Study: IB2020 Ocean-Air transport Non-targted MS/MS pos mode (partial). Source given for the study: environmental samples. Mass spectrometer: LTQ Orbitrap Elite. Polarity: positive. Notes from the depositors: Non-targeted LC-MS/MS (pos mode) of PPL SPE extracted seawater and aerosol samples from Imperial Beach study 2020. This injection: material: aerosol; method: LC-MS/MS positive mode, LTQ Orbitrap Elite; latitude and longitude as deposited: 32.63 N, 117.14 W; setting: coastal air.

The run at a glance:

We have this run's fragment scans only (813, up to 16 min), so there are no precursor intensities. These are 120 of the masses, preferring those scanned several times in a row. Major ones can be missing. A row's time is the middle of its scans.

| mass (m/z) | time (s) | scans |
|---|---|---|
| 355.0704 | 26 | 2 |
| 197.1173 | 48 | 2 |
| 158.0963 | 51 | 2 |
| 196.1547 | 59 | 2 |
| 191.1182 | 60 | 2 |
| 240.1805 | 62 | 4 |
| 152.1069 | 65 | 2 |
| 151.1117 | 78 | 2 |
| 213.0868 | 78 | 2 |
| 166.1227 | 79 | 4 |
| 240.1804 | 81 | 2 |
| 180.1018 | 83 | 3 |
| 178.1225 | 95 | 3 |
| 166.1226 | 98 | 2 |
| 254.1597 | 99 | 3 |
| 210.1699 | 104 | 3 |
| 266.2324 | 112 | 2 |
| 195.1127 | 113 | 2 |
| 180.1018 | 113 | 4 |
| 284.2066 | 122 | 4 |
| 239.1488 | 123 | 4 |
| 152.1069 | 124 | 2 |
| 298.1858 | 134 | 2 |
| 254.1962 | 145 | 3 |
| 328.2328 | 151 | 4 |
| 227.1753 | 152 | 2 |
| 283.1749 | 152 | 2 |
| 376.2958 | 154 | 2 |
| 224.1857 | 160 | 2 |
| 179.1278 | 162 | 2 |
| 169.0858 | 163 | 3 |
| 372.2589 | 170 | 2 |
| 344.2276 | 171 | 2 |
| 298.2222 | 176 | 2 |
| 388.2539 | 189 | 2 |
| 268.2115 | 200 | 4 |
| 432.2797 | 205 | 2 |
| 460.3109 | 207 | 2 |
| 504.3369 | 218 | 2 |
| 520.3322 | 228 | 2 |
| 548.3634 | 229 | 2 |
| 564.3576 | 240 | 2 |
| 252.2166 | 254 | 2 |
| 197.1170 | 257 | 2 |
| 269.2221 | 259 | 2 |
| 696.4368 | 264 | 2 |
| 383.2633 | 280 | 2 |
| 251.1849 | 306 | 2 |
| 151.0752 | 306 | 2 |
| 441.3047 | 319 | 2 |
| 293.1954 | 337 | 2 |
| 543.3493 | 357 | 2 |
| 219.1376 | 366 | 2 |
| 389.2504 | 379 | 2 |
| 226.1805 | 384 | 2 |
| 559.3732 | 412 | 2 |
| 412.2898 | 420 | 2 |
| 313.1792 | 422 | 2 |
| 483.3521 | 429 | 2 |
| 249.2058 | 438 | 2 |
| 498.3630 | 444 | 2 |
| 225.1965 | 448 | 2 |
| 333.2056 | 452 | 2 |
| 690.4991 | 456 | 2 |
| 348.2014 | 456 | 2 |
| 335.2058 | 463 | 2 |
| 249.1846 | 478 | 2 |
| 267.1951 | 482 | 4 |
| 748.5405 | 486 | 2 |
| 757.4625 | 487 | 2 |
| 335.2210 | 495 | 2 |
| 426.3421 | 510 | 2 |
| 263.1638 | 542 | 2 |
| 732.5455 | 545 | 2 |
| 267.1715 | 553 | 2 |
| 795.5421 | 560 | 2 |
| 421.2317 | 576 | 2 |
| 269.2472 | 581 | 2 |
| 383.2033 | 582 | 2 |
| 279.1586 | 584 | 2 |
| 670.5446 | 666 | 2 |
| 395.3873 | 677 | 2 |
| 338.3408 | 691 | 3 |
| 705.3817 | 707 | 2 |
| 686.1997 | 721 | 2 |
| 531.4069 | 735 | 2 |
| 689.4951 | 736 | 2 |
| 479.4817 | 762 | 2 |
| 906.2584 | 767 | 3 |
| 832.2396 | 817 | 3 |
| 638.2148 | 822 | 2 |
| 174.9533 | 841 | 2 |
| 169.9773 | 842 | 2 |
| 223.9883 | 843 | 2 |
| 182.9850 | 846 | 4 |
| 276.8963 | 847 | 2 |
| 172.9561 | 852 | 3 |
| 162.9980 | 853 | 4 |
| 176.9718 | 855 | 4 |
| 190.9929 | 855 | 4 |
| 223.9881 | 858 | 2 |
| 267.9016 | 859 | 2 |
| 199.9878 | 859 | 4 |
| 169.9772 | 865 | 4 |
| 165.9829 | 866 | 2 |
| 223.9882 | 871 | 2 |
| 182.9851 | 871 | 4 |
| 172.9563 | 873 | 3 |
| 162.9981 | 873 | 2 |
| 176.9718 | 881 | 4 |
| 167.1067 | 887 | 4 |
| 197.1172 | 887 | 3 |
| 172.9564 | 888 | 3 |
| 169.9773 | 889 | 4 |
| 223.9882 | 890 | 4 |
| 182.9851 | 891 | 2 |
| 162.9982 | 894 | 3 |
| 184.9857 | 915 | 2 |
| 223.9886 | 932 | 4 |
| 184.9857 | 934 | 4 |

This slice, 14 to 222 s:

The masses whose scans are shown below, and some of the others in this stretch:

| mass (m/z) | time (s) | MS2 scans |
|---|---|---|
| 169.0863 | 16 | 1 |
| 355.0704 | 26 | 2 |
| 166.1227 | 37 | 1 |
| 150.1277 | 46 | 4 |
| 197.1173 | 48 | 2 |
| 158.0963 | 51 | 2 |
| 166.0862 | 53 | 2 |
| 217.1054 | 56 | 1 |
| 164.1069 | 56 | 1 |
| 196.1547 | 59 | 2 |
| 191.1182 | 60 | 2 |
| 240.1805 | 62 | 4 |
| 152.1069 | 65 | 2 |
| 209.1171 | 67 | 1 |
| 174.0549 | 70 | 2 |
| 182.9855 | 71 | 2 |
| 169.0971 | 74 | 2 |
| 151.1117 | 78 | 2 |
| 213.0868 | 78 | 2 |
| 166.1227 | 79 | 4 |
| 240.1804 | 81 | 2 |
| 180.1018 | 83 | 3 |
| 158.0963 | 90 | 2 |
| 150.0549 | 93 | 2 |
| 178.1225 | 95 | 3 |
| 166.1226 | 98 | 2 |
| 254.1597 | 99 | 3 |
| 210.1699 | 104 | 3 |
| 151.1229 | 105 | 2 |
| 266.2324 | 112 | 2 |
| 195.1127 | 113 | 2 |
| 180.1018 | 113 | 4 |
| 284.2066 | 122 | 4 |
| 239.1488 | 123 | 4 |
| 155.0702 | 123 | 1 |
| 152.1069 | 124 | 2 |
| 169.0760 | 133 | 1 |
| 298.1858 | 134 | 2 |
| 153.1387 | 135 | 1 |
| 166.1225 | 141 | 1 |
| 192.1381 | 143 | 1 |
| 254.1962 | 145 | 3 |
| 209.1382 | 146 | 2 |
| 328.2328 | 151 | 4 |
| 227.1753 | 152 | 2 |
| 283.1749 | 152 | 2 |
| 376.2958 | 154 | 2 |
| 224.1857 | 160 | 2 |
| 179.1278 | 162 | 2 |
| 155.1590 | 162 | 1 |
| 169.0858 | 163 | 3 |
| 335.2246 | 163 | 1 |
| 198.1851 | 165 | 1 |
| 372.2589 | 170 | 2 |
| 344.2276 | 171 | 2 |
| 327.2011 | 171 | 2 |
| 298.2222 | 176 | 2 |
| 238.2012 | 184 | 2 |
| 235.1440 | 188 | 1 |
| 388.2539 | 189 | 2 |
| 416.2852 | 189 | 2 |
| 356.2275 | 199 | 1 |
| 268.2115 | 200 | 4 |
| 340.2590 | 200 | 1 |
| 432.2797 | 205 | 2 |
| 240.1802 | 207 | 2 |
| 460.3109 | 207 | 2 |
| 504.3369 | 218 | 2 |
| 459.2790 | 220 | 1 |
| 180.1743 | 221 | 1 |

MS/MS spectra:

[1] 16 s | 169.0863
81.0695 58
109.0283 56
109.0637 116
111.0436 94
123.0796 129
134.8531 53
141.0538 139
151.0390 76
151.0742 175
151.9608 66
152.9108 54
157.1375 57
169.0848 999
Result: Composition C9H13O3+; not identified further.
Possible structures for C9H12O3 [M+H]+ (probability): Furfuryl butyrate, CCCC(=O)OCc1ccco1, p=22%; other, p=78%
Peak assignments: 169.0848 = C9H13O3+ precursor; 151.0742 = C9H11O2+; 141.0538 = C7H9O3+; 123.0796 = C8H11O+; 111.0436 = C6H7O2+; 109.0637 = C7H9O+; 109.0283 = C6H5O2+; 81.0695 = C6H9+

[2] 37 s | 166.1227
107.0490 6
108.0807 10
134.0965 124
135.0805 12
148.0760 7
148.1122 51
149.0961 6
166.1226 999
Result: Composition C10H16NO+; not identified further.
Peak assignments: 166.1226 = C10H16NO+ precursor; 149.0961 = C10H13O+; 148.1122 = C10H14N+; 135.0805 = C9H11O+; 134.0965 = C9H12N+; 108.0807 = C7H10N+; 107.0490 = C7H7O+

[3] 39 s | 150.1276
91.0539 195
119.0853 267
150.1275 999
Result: Composition C10H16N+; not identified further. Class: Benzene and substituted derivatives.
Peak assignments: 150.1275 = C10H16N+ precursor; 119.0853 = C9H11+; 91.0539 = C7H7+

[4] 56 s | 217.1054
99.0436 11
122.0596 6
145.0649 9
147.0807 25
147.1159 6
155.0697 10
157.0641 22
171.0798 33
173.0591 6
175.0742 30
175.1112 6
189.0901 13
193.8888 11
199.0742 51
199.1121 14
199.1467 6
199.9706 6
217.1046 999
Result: Low-mass fragments fit 155.0697 C8H11O3+, 122.0596 C7H8NO+, 99.0436 C5H7O2+. No confident formula. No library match.

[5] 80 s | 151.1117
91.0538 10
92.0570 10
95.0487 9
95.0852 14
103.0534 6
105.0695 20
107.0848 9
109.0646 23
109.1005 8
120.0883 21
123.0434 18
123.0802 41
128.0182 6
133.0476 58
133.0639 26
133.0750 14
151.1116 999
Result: Composition C10H15O+; not identified further.

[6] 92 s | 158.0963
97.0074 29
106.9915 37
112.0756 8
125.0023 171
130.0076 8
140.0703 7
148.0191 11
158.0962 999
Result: Ion formula probably C11H12N+. This ion alone may not settle the call.

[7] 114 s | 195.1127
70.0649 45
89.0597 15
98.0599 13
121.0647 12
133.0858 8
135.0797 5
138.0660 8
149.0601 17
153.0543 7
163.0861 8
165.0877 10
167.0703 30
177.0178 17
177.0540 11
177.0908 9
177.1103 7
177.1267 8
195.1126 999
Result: Ion formula probably C10H15N2O2+.
Possible structures (probability): O=C1C2CCCN2C(=O)C2CCCN12 as [M+H]+, p=41%; C=CCC1NC(=O)C2CCCN2C1=O as [M+H]+, p=4%; Pro-Pro, O=C(O)C1CCCN1C(=O)C1CCCN1 as [M+H-H2O]+, p=3%; other, p=52%
Peak assignments: 195.1126 = C10H15N2O2+ precursor; 163.0861 = C9H11N2O+; 149.0601 = C9H9O2+; 135.0797 = C9H11O+; 121.0647 = C8H9O+; 98.0599 = C5H8NO+; 70.0649 = C4H8N+

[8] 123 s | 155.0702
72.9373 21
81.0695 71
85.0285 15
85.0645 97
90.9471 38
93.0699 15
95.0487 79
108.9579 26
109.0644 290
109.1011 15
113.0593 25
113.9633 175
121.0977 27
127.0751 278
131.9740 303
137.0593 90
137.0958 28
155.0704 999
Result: Composition C8H11O3+; not identified further.
Peak assignments: 155.0704 = C8H11O3+ precursor; 137.0593 = C8H9O2+; 127.0751 = C7H11O2+; 113.0593 = C6H9O2+; 109.0644 = C7H9O+; 95.0487 = C6H7O+; 93.0699 = C7H9+; 85.0645 = C5H9O+; 85.0285 = C4H5O2+; 81.0695 = C6H9+

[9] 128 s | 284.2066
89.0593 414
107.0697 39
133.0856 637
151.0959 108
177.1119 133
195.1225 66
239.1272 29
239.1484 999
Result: [M+NH4]+ of C12H26O6; best candidate, uncertain: 3,6,9,12,15-Pentaoxaheptadecan-1-ol, CCOCCOCCOCCOCCOCCO. Class: Organooxygen compounds.
Possible structures for C12H26O6 [M+NH4]+ (probability): 3,6,9,12,15-Pentaoxaheptadecan-1-ol, CCOCCOCCOCCOCCOCCO, p=54%; other, p=46%
Peak assignments: 239.1484 = C10H23O6+; 195.1225 = C8H19O5+; 151.0959 = C6H15O4+; 133.0856 = C6H13O3+; 89.0593 = C4H9O2+

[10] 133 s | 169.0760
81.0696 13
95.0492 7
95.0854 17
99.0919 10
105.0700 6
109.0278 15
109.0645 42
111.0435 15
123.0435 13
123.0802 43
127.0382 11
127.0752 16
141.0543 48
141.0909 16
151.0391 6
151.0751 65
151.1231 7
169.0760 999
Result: Low-mass fragments fit 105.0700 C8H9+, 95.0854 C7H11+, 81.0696 C6H9+. No confident formula. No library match.

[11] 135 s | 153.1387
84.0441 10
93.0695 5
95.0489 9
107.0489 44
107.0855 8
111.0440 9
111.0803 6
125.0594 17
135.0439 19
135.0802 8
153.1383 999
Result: Ion formula probably C9H17N2+. This scan alone may not settle the call.

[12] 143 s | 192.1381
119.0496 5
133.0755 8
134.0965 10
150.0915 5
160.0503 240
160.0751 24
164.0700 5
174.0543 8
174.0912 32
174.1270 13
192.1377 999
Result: Ion formula probably C12H18NO+. This ion alone may not settle the call.

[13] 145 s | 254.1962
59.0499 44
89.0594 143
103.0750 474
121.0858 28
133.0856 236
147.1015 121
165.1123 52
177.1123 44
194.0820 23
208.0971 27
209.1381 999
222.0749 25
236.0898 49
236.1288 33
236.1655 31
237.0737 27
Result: Likely formula C11H24O5 ([M+NH4]+, ion C11H28NO5+). Class: Organooxygen compounds.
Possible structures for C11H24O5 [M+NH4]+ (probability): 1-[2-[2-(2-ethoxyethoxy)ethoxy]ethoxy]-2-methoxyethane, CCOCCOCCOCCOCCOC, p=16%; other, p=84%
Peak assignments: 209.1381 = C9H21O5+; 177.1123 = C8H17O4+; 165.1123 = C7H17O4+; 133.0856 = C6H13O3+; 103.0750 = C5H11O2+; 89.0594 = C4H9O2+; 59.0499 = C3H7O+

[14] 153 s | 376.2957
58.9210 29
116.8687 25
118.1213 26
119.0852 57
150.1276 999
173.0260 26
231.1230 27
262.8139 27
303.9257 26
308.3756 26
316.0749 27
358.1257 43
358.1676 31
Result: Low-mass fragments fit 150.1276 C10H16N+, 119.0852 C9H11+. Candidate ion formulas, none certain: C22H38N3O2+ 0.15. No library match.

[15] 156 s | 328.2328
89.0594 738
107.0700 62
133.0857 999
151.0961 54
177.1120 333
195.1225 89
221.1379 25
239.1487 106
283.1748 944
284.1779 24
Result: Likely formula C14H30O7 ([M+NH4]+, ion C14H34NO7+). Class: Organooxygen compounds.
Possible structures for C14H30O7 [M+NH4]+ (probability): CCOCCOCCOCCOCCOCCOCCO, p=61%; other, p=39%
Peak assignments: 283.1748 = C12H27O7+; 239.1487 = C10H23O6+; 195.1225 = C8H19O5+; 177.1120 = C8H17O4+; 151.0961 = C6H15O4+; 133.0857 = C6H13O3+; 107.0700 = C4H11O3+; 89.0594 = C4H9O2+

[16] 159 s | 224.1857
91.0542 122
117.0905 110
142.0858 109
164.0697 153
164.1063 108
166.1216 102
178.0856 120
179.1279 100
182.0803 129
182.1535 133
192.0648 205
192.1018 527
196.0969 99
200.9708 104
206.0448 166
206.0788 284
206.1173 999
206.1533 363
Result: Losses from the precursor: C2H7N to 179.1279. No confident formula. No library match.

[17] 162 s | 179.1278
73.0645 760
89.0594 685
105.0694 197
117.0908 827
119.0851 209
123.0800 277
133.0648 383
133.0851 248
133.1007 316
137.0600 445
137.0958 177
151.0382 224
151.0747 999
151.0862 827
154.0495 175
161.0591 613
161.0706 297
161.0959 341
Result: Composition C8H19O4+; not identified further.

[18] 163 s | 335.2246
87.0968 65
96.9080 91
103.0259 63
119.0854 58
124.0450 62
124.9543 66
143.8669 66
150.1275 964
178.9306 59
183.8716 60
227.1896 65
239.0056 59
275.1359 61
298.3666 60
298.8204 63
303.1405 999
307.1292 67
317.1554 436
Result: Low-mass fragments fit 150.1275 C10H16N+, 119.0854 C9H11+. No confident formula. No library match.

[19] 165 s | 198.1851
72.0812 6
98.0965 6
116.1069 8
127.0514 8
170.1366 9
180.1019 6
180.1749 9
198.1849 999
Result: Ion formula probably C12H24NO+.
Peak assignments: 198.1849 = C12H24NO+ precursor; 180.1749 = C12H22N+; 116.1069 = C6H14NO+; 98.0965 = C6H12N+; 72.0812 = C4H10N+

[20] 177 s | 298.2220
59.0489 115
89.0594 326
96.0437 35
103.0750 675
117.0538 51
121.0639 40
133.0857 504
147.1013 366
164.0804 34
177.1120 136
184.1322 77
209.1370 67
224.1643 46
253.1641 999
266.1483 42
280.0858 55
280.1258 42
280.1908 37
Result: Likely formula C13H28O6 ([M+NH4]+, ion C13H32NO6+). Class: Organooxygen compounds.
Peak assignments: 253.1641 = C11H25O6+; 209.1370 = C9H21O5+; 184.1322 = C10H18NO2+; 147.1013 = C7H15O3+; 133.0857 = C6H13O3+; 121.0639 = C8H9O+; 117.0538 = C5H9O3+; 103.0750 = C5H11O2+; 89.0594 = C4H9O2+; 59.0489 = C3H7O+

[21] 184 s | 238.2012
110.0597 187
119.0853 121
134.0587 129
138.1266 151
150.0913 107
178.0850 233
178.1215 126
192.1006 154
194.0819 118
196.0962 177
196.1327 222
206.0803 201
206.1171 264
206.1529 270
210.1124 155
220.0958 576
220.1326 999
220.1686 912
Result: No confident formula. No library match.

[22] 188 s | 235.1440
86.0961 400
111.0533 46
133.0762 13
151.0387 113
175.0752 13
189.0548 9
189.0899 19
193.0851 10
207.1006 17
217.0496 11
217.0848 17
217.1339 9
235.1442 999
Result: Ion formula probably C13H19N2O2+. This scan alone may not settle the call.
Peak assignments: 235.1442 = C13H19N2O2+ precursor; 189.0899 = C12H13O2+; 86.0961 = C5H12N+

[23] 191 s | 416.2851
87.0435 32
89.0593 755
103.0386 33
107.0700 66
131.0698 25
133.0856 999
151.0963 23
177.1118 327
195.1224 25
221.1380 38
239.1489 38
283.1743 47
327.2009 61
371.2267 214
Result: Likely formula C18H38O9 ([M+NH4]+, ion C18H42NO9+). Class: Organooxygen compounds.
Possible structures for C18H38O9 [M+NH4]+ (probability): 3,6,9,12,15,18,21,24-octaoxahexacosan-1-ol, CCOCCOCCOCCOCCOCCOCCOCCOCCO, p=41%; other, p=59%
Peak assignments: 371.2267 = C16H35O9+; 327.2009 = C14H31O8+; 283.1743 = C12H27O7+; 177.1118 = C8H17O4+; 133.0856 = C6H13O3+; 107.0700 = C4H11O3+; 89.0593 = C4H9O2+

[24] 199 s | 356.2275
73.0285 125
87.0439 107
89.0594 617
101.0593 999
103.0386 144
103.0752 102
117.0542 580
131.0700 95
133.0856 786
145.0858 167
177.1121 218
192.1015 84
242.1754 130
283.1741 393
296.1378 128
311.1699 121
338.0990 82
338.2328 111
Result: Likely formula C15H30O8 ([M+NH4]+, ion C15H34NO8+).
Possible structures for C15H30O8 [M+NH4]+ (probability): CCOC(=O)CCOCCOCCOCCOCCOCCO, p=49%; other, p=51%
Peak assignments: 311.1699 = C13H27O8+; 283.1741 = C12H27O7+; 242.1754 = C13H24NO3+; 192.1015 = C11H14NO2+; 177.1121 = C8H17O4+; 145.0858 = C7H13O3+; 133.0856 = C6H13O3+; 131.0700 = C6H11O3+; 117.0542 = C5H9O3+; 103.0752 = C5H11O2+; 103.0386 = C4H7O3+; 101.0593 = C5H9O2+; 89.0594 = C4H9O2+; 87.0439 = C4H7O2+; 73.0285 = C3H5O2+

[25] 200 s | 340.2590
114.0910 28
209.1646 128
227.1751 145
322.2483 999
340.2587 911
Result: [M+H]+ of C18H33N3O3, probably O=C1CCCCCNC(=O)CCCCCNC(=O)CCCCCN1. Class: Lactams.
Possible structures for C18H33N3O3 [M+H]+ (probability): O=C1CCCCCNC(=O)CCCCCNC(=O)CCCCCN1, p=75%; other, p=25%
Peak assignments: 340.2587 = C18H34N3O3+ precursor; 322.2483 = C18H32N3O2+; 227.1751 = C12H23N2O2+; 209.1646 = C12H21N2O+

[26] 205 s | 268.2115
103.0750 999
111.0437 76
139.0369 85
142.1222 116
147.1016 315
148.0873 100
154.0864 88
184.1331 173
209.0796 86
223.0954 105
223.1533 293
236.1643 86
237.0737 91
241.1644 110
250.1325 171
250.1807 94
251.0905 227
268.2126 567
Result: Likely formula C12H26O5 ([M+NH4]+, ion C12H30NO5+). Class: Organooxygen compounds. This scan alone may not settle the call.
Peak assignments: 268.2126 = C12H30NO5+ precursor; 223.1533 = C10H23O5+; 184.1331 = C10H18NO2+; 147.1016 = C7H15O3+; 111.0437 = C6H7O2+; 103.0750 = C5H11O2+

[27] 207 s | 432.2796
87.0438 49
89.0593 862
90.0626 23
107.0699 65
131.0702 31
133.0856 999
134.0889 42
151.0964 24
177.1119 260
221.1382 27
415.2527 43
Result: [M+NH4]+ of C18H38O10, probably Nonaethylene glycol, OCCOCCOCCOCCOCCOCCOCCOCCOCCO. Class: Organooxygen compounds.
Possible structures for C18H38O10 [M+NH4]+ (probability): Nonaethylene glycol, OCCOCCOCCOCCOCCOCCOCCOCCOCCO, p=88%; other, p=12%
Peak assignments: 415.2527 = C18H39O10+; 177.1119 = C8H17O4+ (piece *CCOCCOCCOCCO); 133.0856 = C6H13O3+ (piece *CCOCCOCCO); 107.0699 = C4H11O3+ (piece *OCCOCCO); 89.0593 = C4H9O2+ (piece *CCOCCO); 87.0438 = C4H7O2+

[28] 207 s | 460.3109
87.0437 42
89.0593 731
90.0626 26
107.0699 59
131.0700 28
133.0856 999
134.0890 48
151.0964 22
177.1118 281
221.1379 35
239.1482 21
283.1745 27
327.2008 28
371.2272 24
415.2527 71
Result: [M+NH4]+ of C20H42O10; best candidate, uncertain: PEG-10EO, CCOCCOCCOCCOCCOCCOCCOCCOCCOCCO. Class: Organooxygen compounds.
Possible structures for C20H42O10 [M+NH4]+ (probability): PEG-10EO, CCOCCOCCOCCOCCOCCOCCOCCOCCOCCO, p=55%; other, p=45%
Peak assignments: 415.2527 = C18H39O10+; 177.1118 = C8H17O4+; 133.0856 = C6H13O3+; 107.0699 = C4H11O3+; 89.0593 = C4H9O2+; 87.0437 = C4H7O2+

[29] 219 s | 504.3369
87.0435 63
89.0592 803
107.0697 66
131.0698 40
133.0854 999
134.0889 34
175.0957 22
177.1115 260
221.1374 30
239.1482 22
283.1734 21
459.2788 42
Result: [M+NH4]+ of C22H46O11; best candidate, uncertain: CCOCCOCCOCCOCCOCCOCCOCCOCCOCCOCCO. Class: Organooxygen compounds.
Possible structures for C22H46O11 [M+NH4]+ (probability): CCOCCOCCOCCOCCOCCOCCOCCOCCOCCOCCO, p=64%; OCCOCCOCCOCCOCCCCOCCOCCOCCOCCOCCO, p=3%; other, p=33%
Peak assignments: 459.2788 = C20H43O11+; 177.1115 = C8H17O4+; 133.0854 = C6H13O3+; 131.0698 = C6H11O3+; 107.0697 = C4H11O3+; 89.0592 = C4H9O2+; 87.0435 = C4H7O2+

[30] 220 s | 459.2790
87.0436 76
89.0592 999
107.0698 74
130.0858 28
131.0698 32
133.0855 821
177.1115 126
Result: [M+H]+ of C20H42O11, probably decaethylene glycol, OCCOCCOCCOCCOCCOCCOCCOCCOCCOCCO. Class: Organooxygen compounds.
Possible structures for C20H42O11 [M+H]+ (probability): decaethylene glycol, OCCOCCOCCOCCOCCOCCOCCOCCOCCOCCO, p=70%; other, p=30%
Peak assignments: 177.1115 = C8H17O4+ (piece *CCOCCOCCOCCO); 133.0855 = C6H13O3+ (piece *CCOCCOCCO); 107.0698 = C4H11O3+ (piece *OCCOCCO); 89.0592 = C4H9O2+ (piece *CCOCCO); 87.0436 = C4H7O2+

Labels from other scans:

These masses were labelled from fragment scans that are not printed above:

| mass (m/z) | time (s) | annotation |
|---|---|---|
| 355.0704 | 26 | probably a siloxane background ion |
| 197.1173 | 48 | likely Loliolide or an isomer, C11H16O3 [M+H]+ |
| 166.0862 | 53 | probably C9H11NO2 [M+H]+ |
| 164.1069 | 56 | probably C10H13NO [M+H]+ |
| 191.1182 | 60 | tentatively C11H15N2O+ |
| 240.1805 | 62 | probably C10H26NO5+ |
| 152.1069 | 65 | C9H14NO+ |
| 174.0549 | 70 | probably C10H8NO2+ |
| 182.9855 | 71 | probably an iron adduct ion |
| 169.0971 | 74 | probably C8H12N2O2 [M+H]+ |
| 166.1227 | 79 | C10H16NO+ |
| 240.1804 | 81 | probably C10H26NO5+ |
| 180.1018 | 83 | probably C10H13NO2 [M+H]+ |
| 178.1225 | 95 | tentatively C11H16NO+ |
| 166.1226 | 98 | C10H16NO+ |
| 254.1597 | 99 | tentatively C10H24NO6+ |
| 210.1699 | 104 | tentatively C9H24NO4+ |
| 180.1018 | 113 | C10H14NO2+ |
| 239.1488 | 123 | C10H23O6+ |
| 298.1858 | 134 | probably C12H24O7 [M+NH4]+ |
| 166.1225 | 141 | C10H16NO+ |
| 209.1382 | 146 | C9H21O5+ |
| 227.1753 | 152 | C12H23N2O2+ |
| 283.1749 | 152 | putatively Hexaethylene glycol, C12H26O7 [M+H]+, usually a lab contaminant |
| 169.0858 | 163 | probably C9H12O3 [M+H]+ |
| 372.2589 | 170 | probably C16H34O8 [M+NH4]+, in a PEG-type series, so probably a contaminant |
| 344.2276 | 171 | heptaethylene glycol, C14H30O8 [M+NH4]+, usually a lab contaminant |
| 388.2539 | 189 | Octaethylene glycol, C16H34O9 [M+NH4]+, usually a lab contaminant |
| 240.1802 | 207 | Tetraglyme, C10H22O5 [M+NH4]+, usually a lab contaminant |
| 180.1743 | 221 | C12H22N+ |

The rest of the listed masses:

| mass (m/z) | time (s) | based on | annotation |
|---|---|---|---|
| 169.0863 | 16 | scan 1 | C9H13O3+ |
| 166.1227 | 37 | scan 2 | C10H16NO+ |
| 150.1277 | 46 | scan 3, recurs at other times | C10H16N+ (perhaps background, or a peak's tail) |
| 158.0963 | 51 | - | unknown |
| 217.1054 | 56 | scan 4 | unknown |
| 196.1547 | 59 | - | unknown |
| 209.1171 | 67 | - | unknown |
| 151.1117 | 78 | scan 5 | probably C10H15O+ |
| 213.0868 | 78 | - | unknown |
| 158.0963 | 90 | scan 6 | tentatively C11H12N+ |
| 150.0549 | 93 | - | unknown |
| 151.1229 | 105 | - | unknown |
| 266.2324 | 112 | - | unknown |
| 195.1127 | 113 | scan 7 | tentatively C10H15N2O2+ |
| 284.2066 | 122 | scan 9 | tentatively 3,6,9,12,15-Pentaoxaheptadecan-1-ol, C12H26O6 [M+NH4]+, usually a lab contaminant |
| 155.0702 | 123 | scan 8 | C8H11O3+ |
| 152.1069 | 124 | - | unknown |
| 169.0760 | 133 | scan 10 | unknown |
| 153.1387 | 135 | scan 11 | tentatively C9H17N2+ |
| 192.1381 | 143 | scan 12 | tentatively C12H18NO+ |
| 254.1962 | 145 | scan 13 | probably C11H24O5 [M+NH4]+ |
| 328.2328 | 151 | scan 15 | probably C14H30O7 [M+NH4]+, in a PEG-type series, so probably a contaminant |
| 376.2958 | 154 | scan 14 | unknown |
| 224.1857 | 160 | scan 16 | unknown |
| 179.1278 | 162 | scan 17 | probably C8H19O4+ |
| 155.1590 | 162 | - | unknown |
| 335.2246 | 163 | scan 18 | unknown |
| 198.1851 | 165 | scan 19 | tentatively C12H24NO+ |
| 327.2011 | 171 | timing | probably [M+H]+ of the molecule that gives 344.2276 (heptaethylene glycol), usually a lab contaminant |
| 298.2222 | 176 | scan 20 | probably C13H28O6 [M+NH4]+ |
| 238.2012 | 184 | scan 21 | unknown |
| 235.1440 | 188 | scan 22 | tentatively C13H19N2O2+ |
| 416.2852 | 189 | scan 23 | probably C18H38O9 [M+NH4]+, in a PEG-type series, so probably a contaminant |
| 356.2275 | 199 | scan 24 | probably C15H30O8 [M+NH4]+ |
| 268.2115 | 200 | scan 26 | probably C12H26O5 [M+NH4]+ |
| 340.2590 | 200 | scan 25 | likely O=C1CCCCCNC(=O)CCCCCNC(=O)CCCCCN1, C18H33N3O3 [M+H]+, usually a lab contaminant |
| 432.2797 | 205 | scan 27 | likely Nonaethylene glycol, C18H38O10 [M+NH4]+, usually a lab contaminant |
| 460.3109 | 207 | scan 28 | tentatively PEG-10EO, C20H42O10 [M+NH4]+, usually a lab contaminant |
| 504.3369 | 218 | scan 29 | tentatively CCOCCOCCOCCOCCOCCOCCOCCOCCOCCOCCO, C22H46O11 [M+NH4]+, usually a lab contaminant |
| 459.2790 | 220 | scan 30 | likely decaethylene glycol, C20H42O11 [M+H]+, usually a lab contaminant |

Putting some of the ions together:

- At 171 s, 2 masses probably come from one molecule, heptaethylene glycol (C14H30O8), usually a lab contaminant: 344.2276 [M+NH4]+ and 327.2011 [M+H]+.